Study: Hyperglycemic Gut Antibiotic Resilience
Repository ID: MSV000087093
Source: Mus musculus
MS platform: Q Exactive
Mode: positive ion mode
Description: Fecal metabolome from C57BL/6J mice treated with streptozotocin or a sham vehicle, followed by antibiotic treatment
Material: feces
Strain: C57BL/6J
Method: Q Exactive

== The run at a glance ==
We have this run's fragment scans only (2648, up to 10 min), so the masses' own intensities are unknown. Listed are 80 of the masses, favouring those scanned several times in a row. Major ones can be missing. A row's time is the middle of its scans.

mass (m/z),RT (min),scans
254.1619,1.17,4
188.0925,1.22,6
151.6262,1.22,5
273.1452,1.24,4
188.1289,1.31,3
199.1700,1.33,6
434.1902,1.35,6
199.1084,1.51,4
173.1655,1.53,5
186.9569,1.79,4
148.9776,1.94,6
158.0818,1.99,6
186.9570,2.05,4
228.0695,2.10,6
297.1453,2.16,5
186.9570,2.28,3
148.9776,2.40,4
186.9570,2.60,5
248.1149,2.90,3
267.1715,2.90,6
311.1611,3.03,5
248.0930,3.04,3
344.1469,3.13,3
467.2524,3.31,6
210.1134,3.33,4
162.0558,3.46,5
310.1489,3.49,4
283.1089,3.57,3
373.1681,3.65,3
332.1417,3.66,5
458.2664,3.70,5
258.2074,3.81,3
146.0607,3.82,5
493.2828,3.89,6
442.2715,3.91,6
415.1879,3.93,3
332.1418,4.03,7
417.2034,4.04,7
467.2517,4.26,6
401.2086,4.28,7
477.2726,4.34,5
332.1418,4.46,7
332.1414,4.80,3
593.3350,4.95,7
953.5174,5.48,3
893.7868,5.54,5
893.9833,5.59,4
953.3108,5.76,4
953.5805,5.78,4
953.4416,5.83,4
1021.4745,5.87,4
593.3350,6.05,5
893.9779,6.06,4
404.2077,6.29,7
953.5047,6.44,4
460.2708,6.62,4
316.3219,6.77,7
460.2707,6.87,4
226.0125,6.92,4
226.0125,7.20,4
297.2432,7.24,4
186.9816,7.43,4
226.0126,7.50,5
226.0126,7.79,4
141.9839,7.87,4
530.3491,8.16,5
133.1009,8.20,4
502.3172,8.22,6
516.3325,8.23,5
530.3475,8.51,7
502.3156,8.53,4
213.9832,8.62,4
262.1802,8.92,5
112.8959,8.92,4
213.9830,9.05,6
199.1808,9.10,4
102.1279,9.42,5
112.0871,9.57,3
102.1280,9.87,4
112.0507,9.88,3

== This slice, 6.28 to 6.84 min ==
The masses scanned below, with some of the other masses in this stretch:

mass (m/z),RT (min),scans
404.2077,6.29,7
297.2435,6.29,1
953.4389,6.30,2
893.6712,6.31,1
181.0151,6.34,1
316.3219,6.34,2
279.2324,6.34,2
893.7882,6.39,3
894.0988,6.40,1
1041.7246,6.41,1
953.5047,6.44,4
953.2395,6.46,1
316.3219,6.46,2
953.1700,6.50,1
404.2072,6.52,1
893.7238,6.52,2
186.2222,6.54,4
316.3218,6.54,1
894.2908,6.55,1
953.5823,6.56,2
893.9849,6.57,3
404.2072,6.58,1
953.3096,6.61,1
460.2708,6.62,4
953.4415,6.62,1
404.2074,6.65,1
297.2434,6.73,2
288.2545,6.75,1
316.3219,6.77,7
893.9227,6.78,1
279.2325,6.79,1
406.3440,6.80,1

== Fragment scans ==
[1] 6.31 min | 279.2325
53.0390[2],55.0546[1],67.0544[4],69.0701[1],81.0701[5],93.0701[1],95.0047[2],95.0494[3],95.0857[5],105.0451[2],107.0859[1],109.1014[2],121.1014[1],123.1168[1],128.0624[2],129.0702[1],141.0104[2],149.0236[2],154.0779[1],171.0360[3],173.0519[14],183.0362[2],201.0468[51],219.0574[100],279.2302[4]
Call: The ion is C18H31O2+. A better scan would help confirm this.

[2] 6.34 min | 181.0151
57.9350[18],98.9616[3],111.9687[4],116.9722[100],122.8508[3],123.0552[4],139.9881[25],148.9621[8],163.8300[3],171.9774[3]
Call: Reads as inorganic or metal-containing ion. Confidence 0.80.

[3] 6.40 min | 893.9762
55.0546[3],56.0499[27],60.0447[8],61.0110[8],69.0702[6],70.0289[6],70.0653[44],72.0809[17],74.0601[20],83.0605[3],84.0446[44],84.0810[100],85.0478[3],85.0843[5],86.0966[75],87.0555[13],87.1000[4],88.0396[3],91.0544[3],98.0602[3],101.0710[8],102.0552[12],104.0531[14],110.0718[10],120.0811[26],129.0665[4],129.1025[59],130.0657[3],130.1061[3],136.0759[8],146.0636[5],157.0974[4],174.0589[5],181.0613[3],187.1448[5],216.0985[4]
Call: Low-mass fragments fit 129.1025 C6H13N2O+, 120.0811 C8H10N+, 102.0552 C4H8NO2+, 101.0710 C4H9N2O+, 87.0555 C3H7N2O+, 86.0966 C5H12N+, 84.0810 C5H10N+, 84.0446 C4H6NO+, 74.0601 C3H8NO+, 72.0809 C4H10N+, 70.0653 C4H8N+, 70.0289 C3H4NO+, 69.0702 C5H9+, 60.0447 C2H6NO+, 56.0499 C3H6N+. Often a marker: 120.0811 (phenylalanine immonium), 86.0966 (leucine or isoleucine immonium), 84.0810 (lysine or pipecolate immonium); isomers are possible.

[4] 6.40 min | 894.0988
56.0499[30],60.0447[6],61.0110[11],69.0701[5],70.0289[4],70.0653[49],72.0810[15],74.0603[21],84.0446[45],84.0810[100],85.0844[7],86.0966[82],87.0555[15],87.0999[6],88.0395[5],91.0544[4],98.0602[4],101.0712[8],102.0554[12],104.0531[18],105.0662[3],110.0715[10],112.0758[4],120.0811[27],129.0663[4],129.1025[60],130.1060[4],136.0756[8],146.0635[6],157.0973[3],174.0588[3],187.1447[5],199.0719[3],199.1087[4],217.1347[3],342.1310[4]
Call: Low-mass fragments fit 129.1025 C6H13N2O+, 120.0811 C8H10N+, 102.0554 C4H8NO2+, 101.0712 C4H9N2O+, 87.0555 C3H7N2O+, 86.0966 C5H12N+, 84.0810 C5H10N+, 84.0446 C4H6NO+, 74.0603 C3H8NO+, 72.0810 C4H10N+, 70.0653 C4H8N+, 60.0447 C2H6NO+, 56.0499 C3H6N+. Often a marker: 120.0811 (phenylalanine immonium), 86.0966 (leucine or isoleucine immonium), 84.0810 (lysine or pipecolate immonium); isomers are possible.

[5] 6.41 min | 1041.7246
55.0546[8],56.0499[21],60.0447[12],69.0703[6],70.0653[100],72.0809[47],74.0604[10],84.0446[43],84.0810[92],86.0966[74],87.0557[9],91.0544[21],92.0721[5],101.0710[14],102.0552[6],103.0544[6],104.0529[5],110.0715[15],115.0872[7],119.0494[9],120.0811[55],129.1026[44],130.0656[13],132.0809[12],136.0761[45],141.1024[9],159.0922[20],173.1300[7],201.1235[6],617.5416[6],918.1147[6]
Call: Low-mass fragments fit 159.0922 C10H11N2+, 136.0761 C8H10NO+, 132.0809 C9H10N+, 130.0656 C9H8N+, 129.1026 C6H13N2O+, 120.0811 C8H10N+, 115.0872 C5H11N2O+, 103.0544 C8H7+, 102.0552 C4H8NO2+, 101.0710 C4H9N2O+, 91.0544 C7H7+, 87.0557 C3H7N2O+, 86.0966 C5H12N+, 84.0810 C5H10N+, 84.0446 C4H6NO+, 74.0604 C3H8NO+, 72.0809 C4H10N+, 70.0653 C4H8N+, 69.0703 C5H9+, 60.0447 C2H6NO+, 56.0499 C3H6N+, 55.0546 C4H7+. Often a marker: 159.0922 (tryptophan immonium), 136.0761 (tyrosine immonium), 120.0811 (phenylalanine immonium); isomers are possible.

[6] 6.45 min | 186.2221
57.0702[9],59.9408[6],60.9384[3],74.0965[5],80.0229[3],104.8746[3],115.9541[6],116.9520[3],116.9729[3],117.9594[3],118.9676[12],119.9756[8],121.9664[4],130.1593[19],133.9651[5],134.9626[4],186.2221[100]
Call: The ion is C12H28N+.

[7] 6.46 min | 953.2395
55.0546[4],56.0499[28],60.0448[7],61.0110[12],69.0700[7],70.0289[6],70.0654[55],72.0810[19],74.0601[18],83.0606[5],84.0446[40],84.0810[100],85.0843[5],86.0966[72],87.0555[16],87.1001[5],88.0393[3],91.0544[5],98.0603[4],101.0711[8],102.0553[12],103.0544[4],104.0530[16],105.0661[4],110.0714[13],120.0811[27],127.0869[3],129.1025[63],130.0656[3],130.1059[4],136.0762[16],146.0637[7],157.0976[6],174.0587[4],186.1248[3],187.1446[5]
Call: Low-mass fragments fit 157.0976 C7H13N2O2+, 136.0762 C8H10NO+, 129.1025 C6H13N2O+, 120.0811 C8H10N+, 110.0714 C5H8N3+, 102.0553 C4H8NO2+, 101.0711 C4H9N2O+, 91.0544 C7H7+, 87.0555 C3H7N2O+, 86.0966 C5H12N+, 84.0810 C5H10N+, 84.0446 C4H6NO+, 83.0606 C4H7N2+, 74.0601 C3H8NO+, 72.0810 C4H10N+, 70.0654 C4H8N+, 70.0289 C3H4NO+, 69.0700 C5H9+, 60.0448 C2H6NO+, 56.0499 C3H6N+. Often a marker: 136.0762 (tyrosine immonium), 120.0811 (phenylalanine immonium), 86.0966 (leucine or isoleucine immonium); isomers are possible.

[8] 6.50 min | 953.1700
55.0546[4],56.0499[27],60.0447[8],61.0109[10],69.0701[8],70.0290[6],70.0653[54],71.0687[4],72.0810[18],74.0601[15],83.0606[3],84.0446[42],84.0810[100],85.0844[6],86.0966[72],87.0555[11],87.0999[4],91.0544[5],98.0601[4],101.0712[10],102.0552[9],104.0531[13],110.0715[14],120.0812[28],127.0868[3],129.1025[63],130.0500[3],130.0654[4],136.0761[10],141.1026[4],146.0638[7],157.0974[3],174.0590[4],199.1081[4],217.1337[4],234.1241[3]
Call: Low-mass fragments fit 136.0761 C8H10NO+, 120.0812 C8H10N+, 102.0552 C4H8NO2+, 101.0712 C4H9N2O+, 91.0544 C7H7+, 87.0555 C3H7N2O+, 86.0966 C5H12N+, 84.0810 C5H10N+, 84.0446 C4H6NO+, 74.0601 C3H8NO+, 72.0810 C4H10N+, 70.0653 C4H8N+, 70.0290 C3H4NO+, 69.0701 C5H9+, 60.0447 C2H6NO+, 56.0499 C3H6N+. Often a marker: 120.0812 (phenylalanine immonium), 86.0966 (leucine or isoleucine immonium), 84.0810 (lysine or pipecolate immonium); isomers are possible.

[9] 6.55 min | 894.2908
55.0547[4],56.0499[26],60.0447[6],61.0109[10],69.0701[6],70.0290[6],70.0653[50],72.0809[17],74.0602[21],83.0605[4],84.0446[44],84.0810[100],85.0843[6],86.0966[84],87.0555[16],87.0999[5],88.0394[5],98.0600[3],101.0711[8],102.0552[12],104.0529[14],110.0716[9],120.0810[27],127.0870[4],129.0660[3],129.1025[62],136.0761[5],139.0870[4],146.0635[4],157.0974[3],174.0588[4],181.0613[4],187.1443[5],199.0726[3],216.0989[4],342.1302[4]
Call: Low-mass fragments fit 136.0761 C8H10NO+, 120.0810 C8H10N+, 102.0552 C4H8NO2+, 101.0711 C4H9N2O+, 87.0555 C3H7N2O+, 86.0966 C5H12N+, 84.0810 C5H10N+, 84.0446 C4H6NO+, 74.0602 C3H8NO+, 72.0809 C4H10N+, 70.0653 C4H8N+, 70.0290 C3H4NO+, 69.0701 C5H9+, 60.0447 C2H6NO+, 56.0499 C3H6N+. Often a marker: 120.0810 (phenylalanine immonium), 86.0966 (leucine or isoleucine immonium), 84.0810 (lysine or pipecolate immonium); isomers are possible.

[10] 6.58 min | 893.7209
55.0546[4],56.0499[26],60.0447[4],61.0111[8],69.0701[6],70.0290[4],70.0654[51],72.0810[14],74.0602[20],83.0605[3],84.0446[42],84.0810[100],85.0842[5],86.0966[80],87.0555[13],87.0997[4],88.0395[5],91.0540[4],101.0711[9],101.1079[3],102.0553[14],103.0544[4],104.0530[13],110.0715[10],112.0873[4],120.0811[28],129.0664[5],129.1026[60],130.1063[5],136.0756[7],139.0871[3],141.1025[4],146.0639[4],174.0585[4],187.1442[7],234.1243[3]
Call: Low-mass fragments fit 129.1026 C6H13N2O+, 120.0811 C8H10N+, 110.0715 C5H8N3+, 102.0553 C4H8NO2+, 101.0711 C4H9N2O+, 87.0555 C3H7N2O+, 86.0966 C5H12N+, 84.0810 C5H10N+, 84.0446 C4H6NO+, 74.0602 C3H8NO+, 72.0810 C4H10N+, 70.0654 C4H8N+, 69.0701 C5H9+, 56.0499 C3H6N+. Often a marker: 120.0811 (phenylalanine immonium), 86.0966 (leucine or isoleucine immonium), 84.0810 (lysine or pipecolate immonium); isomers are possible.

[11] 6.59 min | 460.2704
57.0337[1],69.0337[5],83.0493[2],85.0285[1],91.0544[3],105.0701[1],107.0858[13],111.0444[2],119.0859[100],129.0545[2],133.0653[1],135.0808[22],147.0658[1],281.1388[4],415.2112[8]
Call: Ion formula probably C26H38NO6+. A better scan would help confirm this. Confidence 0.71.
Assigned peaks:
  415.2112 C24H31O6+
  281.1388 C15H21O5+
  135.0808 C9H11O+
  119.0859 C9H11+
  107.0858 C8H11+
  69.0337 C4H5O+

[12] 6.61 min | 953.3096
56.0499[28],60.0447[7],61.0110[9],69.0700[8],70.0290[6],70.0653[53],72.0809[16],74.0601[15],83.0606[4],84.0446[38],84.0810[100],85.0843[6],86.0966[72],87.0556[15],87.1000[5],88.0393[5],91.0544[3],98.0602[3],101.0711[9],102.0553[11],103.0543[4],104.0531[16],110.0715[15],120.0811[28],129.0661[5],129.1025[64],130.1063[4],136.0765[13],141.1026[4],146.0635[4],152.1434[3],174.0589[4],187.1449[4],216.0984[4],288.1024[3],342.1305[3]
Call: Low-mass fragments fit 136.0765 C8H10NO+, 120.0811 C8H10N+, 102.0553 C4H8NO2+, 101.0711 C4H9N2O+, 87.0556 C3H7N2O+, 86.0966 C5H12N+, 84.0810 C5H10N+, 84.0446 C4H6NO+, 74.0601 C3H8NO+, 72.0809 C4H10N+, 70.0653 C4H8N+, 70.0290 C3H4NO+, 69.0700 C5H9+, 60.0447 C2H6NO+, 56.0499 C3H6N+. Often a marker: 120.0811 (phenylalanine immonium), 86.0966 (leucine or isoleucine immonium), 84.0810 (lysine or pipecolate immonium); isomers are possible.

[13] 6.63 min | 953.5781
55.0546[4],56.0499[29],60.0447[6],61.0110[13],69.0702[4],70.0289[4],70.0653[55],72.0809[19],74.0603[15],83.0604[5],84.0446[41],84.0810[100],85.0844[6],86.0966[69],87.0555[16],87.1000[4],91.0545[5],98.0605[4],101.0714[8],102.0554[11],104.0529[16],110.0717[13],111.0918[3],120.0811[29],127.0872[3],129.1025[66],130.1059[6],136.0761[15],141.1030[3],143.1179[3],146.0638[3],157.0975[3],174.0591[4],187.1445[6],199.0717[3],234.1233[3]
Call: Low-mass fragments fit 136.0761 C8H10NO+, 120.0811 C8H10N+, 102.0554 C4H8NO2+, 101.0714 C4H9N2O+, 87.0555 C3H7N2O+, 86.0966 C5H12N+, 84.0810 C5H10N+, 84.0446 C4H6NO+, 74.0603 C3H8NO+, 72.0809 C4H10N+, 70.0653 C4H8N+, 60.0447 C2H6NO+, 56.0499 C3H6N+. Often a marker: 120.0811 (phenylalanine immonium), 86.0966 (leucine or isoleucine immonium), 84.0810 (lysine or pipecolate immonium); isomers are possible.

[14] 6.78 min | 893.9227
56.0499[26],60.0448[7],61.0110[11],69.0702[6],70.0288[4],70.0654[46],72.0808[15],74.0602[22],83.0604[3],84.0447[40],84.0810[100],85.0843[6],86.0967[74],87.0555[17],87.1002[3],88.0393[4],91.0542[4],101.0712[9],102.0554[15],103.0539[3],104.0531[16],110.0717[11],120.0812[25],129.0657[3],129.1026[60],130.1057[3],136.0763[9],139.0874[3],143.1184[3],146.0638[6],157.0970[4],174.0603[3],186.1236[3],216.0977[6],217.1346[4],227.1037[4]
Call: Low-mass fragments fit 136.0763 C8H10NO+, 129.1026 C6H13N2O+, 120.0812 C8H10N+, 102.0554 C4H8NO2+, 101.0712 C4H9N2O+, 87.0555 C3H7N2O+, 86.0967 C5H12N+, 84.0810 C5H10N+, 84.0447 C4H6NO+, 74.0602 C3H8NO+, 72.0808 C4H10N+, 70.0654 C4H8N+, 69.0702 C5H9+, 60.0448 C2H6NO+, 56.0499 C3H6N+. Often a marker: 120.0812 (phenylalanine immonium), 86.0967 (leucine or isoleucine immonium), 84.0810 (lysine or pipecolate immonium); isomers are possible.

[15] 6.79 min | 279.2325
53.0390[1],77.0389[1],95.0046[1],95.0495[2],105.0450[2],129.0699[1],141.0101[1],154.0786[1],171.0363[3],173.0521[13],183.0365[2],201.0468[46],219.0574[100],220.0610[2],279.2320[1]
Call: The ion is C18H31O2+. A better scan would help confirm this.

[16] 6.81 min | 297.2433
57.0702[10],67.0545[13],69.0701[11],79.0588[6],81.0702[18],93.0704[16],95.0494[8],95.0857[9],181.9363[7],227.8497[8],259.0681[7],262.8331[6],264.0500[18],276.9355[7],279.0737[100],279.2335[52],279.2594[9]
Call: The ion is C18H33O3+.

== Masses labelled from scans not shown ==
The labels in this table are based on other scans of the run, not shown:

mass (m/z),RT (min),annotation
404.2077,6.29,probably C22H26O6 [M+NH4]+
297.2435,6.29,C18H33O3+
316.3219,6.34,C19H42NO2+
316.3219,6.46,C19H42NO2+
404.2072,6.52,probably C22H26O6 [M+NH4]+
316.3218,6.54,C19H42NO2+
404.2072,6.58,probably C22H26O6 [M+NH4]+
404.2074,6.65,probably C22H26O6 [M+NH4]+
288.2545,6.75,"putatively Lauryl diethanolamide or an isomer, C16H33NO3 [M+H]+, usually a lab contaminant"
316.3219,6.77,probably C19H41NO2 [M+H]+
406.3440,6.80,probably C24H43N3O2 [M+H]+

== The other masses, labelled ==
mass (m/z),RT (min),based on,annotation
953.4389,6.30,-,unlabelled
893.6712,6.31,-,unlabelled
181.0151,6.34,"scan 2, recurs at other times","probably an inorganic or metal-containing ion (perhaps background, or a peak's tail)"
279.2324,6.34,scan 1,probably C18H31O2+
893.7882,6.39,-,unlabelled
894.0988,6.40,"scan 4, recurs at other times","unlabelled (perhaps background, or a peak's tail)"
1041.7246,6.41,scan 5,unlabelled
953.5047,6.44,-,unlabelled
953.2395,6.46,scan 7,unlabelled
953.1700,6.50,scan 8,unlabelled
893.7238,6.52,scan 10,unlabelled
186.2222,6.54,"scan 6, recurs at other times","probably C12H28N+ (perhaps background, or a peak's tail)"
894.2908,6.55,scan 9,unlabelled
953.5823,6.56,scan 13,unlabelled
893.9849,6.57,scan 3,unlabelled
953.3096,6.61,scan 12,unlabelled
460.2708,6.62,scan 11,tentatively C26H38NO6+
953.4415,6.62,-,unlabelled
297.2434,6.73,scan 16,probably C18H33O3+
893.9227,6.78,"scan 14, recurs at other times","unlabelled (perhaps background, or a peak's tail)"
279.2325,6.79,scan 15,probably C18H31O2+